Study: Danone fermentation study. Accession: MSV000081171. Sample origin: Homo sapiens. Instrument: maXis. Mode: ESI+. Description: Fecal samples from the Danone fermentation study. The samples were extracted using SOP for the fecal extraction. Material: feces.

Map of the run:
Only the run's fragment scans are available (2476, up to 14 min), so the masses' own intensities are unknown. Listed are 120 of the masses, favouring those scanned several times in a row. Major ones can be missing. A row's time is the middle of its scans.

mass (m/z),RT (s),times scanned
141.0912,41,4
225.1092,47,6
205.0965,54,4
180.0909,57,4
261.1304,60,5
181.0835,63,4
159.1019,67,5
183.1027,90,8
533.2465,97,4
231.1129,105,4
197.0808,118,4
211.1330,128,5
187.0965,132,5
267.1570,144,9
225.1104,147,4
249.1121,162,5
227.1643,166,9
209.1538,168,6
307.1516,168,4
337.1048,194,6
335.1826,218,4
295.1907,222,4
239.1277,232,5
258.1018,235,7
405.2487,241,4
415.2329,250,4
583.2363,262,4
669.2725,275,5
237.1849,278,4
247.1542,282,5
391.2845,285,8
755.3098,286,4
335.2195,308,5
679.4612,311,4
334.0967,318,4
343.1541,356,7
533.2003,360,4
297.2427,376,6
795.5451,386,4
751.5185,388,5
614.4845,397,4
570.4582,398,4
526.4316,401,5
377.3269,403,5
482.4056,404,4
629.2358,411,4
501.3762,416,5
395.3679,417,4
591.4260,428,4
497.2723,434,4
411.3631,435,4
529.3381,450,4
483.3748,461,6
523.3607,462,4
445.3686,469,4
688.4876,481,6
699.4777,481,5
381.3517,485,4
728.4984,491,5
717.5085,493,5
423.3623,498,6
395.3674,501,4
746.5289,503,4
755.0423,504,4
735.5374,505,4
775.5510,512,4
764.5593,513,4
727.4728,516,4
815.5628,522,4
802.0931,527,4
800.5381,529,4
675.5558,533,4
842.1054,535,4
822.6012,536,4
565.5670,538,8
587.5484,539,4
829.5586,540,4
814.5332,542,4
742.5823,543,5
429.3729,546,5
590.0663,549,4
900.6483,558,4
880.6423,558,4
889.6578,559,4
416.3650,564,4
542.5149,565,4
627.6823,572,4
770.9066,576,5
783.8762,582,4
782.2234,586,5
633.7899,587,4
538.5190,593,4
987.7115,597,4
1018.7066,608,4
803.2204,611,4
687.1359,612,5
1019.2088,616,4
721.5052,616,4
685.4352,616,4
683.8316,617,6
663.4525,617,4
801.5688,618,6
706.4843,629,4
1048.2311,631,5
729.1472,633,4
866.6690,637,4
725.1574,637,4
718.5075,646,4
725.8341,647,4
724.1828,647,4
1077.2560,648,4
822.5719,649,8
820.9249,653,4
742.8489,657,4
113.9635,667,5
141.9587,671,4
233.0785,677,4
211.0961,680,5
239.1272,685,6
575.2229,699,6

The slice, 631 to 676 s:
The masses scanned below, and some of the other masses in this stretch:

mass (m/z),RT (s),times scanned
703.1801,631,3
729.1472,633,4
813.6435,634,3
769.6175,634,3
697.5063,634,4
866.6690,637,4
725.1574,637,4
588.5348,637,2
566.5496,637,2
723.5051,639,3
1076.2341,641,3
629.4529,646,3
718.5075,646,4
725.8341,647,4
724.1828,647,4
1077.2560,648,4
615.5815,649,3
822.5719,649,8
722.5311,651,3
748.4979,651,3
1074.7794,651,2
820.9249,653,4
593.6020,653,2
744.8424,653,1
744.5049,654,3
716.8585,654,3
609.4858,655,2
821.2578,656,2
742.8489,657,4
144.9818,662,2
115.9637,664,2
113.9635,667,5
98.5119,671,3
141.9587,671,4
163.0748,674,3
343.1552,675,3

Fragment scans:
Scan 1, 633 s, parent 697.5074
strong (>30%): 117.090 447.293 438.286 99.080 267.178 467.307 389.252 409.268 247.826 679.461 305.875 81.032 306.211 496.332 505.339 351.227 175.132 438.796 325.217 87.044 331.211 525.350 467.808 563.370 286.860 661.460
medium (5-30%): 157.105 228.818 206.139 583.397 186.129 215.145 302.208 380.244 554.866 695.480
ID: Fragments with one fitting formula: 99.080 C6H11O+, 87.044 C4H7O2+. No confident formula. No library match.

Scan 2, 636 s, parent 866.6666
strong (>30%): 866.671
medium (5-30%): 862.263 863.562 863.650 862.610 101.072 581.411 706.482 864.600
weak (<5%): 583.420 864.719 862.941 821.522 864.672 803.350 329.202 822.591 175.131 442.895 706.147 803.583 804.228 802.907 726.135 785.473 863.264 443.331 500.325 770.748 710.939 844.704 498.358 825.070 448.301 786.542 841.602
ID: Best ion formula, uncertain: C48H93NNaO10+. Another ion of the same compound would help confirm this.

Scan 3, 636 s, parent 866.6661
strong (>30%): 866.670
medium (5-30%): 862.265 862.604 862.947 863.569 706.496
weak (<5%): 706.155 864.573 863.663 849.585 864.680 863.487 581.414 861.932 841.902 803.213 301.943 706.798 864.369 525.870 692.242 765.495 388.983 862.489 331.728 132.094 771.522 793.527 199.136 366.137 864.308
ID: Best ion formula, uncertain: C48H93NNaO10+. Another ion of the same compound would help confirm this.

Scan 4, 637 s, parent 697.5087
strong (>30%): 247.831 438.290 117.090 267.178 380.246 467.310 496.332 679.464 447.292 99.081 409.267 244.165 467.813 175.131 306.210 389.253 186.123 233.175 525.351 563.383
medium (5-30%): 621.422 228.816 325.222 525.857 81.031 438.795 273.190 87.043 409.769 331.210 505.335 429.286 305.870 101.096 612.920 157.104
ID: Fragments with one fitting formula: 101.096 C6H13O+, 99.081 C6H11O+, 87.043 C4H7O2+. No confident formula. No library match.

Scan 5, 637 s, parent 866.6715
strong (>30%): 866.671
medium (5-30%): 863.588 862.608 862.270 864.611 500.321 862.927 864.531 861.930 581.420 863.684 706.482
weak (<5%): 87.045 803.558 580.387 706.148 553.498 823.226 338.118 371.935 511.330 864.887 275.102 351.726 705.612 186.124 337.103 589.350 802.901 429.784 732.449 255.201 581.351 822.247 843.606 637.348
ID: Best ion formula, uncertain: C48H93NNaO10+. Another ion of the same compound would help confirm this.

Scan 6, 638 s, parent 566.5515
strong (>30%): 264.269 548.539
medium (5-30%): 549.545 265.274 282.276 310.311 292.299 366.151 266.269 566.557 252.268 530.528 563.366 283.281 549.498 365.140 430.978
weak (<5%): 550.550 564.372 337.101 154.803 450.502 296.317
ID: Tentatively the lipid Cer 36:1;O2 (C36H71NO3, [M+H]+). Estimated probability 0.67.
Annotated peaks:
  252.268 = C17H34N+
  264.269 = C18H34N+
  292.299 = C20H38N+
  310.311 = C20H40NO+
  450.502 = C31H64N+
  530.528 = C36H68NO+ (loss of 2 H2O)
  548.539 = C36H70NO2+ (loss of H2O)
  566.557 = C36H72NO3+ precursor

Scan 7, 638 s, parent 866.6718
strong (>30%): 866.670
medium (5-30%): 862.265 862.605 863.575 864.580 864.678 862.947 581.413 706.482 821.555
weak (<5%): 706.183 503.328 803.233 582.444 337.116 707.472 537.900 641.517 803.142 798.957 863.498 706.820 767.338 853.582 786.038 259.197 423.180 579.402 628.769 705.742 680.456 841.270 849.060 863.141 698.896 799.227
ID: Best ion formula, uncertain: C48H93NNaO10+. Another ion of the same compound would help confirm this.

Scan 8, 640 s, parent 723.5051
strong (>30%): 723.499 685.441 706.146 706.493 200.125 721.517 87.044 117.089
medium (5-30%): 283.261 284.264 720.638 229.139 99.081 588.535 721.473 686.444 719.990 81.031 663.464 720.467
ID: Fragments with one fitting formula: 99.081 C6H11O+, 87.044 C4H7O2+. No confident formula. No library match.

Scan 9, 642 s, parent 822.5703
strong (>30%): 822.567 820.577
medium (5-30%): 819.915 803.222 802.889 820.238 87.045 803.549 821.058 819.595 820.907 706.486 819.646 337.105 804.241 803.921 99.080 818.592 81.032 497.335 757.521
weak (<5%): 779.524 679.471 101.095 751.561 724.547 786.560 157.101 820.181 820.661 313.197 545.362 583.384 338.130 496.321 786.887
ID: Fragments with one fitting formula: 157.101 C12H13+, 87.045 C4H7O2+. No confident formula. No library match.

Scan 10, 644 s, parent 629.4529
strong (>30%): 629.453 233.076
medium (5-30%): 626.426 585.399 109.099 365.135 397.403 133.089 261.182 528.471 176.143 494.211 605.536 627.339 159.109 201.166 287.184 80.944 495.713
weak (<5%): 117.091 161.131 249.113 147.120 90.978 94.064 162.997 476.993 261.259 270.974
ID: Best ion formula, uncertain: C37H61N2O6+. A better scan would help confirm this.

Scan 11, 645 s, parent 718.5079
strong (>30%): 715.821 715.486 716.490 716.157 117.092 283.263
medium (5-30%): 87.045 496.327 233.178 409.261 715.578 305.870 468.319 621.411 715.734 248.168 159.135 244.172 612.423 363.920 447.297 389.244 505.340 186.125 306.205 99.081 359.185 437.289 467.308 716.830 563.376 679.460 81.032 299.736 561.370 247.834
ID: Fragments with one fitting formula: 99.081 C6H11O+, 87.045 C4H7O2+. No confident formula. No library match.

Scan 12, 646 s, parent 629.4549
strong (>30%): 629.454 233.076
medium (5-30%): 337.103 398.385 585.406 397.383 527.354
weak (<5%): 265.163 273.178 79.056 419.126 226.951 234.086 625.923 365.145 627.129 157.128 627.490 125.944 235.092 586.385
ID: Best ion formula, uncertain: C37H61N2O6+. A better scan would help confirm this. Estimated probability 0.75.
Annotated peaks:
  233.076 = C8H13N2O6+
  235.092 = C8H15N2O6+
  265.163 = C12H25O6+
  397.383 = C29H49+
  629.454 = C37H61N2O6+ precursor

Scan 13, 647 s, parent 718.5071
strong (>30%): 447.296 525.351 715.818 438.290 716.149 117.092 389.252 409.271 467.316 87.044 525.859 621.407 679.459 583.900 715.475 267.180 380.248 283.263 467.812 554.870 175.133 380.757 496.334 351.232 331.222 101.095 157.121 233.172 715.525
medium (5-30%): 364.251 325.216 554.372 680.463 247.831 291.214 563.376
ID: Fragments with one fitting formula: 117.092 C6H13O2+, 87.044 C4H7O2+. No confident formula. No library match.

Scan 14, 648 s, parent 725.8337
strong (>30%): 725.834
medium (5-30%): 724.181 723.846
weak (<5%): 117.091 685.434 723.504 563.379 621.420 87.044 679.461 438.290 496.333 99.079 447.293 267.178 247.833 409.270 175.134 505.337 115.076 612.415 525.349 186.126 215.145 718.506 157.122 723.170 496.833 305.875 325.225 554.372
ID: Fragments with one fitting formula: 157.122 C9H17O2+, 117.091 C6H13O2+, 87.044 C4H7O2+. No confident formula. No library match.

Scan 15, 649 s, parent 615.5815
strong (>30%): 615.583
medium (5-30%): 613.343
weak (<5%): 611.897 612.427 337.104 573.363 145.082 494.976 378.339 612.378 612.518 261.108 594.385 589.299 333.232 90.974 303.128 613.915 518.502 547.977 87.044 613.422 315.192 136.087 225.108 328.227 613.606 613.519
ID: Best ion formula, uncertain: C38H76N2NaO2+. Another ion of the same compound would help confirm this.

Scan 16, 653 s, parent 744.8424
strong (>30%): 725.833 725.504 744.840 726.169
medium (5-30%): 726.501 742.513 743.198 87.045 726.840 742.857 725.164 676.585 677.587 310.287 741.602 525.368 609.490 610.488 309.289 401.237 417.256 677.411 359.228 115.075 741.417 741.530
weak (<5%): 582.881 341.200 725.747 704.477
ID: Fragments with one fitting formula: 115.075 C6H11O2+, 87.045 C4H7O2+. No confident formula. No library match.

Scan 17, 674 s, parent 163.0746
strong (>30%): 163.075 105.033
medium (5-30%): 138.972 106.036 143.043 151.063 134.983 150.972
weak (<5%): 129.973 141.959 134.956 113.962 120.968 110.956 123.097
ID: C10H11O2+; most likely C10H10O2 as [M+H]+. No structure assigned. A better scan would help confirm this. Estimated probability 0.78.
Annotated peaks:
  105.033 = C7H5O+ (loss of C3H6O)
  163.075 = C10H11O2+ precursor
Chance of each structure for C10H10O2 [M+H]+:
  Benzoylacetone, CC(=O)CC(=O)c1ccccc1: 22%
  Allyl benzoate, C=CCOC(=O)c1ccccc1: 10%
  1-(7-methoxycyclohepta-1,3,4,6-tetraen-1-yl)ethanone, COC1=CC=C=CC=C1C(C)=O: 8%
  something else: 60%

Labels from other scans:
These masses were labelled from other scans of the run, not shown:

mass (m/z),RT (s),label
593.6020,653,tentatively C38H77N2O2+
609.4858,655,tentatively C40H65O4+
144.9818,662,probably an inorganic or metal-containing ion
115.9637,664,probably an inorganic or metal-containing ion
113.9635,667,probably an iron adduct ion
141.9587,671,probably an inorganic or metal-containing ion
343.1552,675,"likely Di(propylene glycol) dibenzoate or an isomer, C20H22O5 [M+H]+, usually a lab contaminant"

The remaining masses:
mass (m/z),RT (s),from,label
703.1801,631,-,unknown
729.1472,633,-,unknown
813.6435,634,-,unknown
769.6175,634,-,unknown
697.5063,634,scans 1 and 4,unknown
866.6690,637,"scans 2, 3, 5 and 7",tentatively C48H93NNaO10+
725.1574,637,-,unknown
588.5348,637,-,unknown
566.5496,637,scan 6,"tentatively Cer 36:1;O2, C36H71NO3 [M+H]+"
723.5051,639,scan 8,unknown
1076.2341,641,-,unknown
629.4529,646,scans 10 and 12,tentatively C37H61N2O6+
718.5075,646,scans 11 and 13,unknown
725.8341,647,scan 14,unknown
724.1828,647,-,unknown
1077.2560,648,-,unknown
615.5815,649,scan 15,tentatively C38H76N2NaO2+
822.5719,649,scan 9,unknown
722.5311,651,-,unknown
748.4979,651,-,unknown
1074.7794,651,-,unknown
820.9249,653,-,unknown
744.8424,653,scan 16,unknown
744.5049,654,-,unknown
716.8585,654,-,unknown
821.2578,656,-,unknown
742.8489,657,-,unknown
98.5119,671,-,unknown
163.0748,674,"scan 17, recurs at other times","probably C10H10O2 [M+H]+ (perhaps background, or a peak's tail)"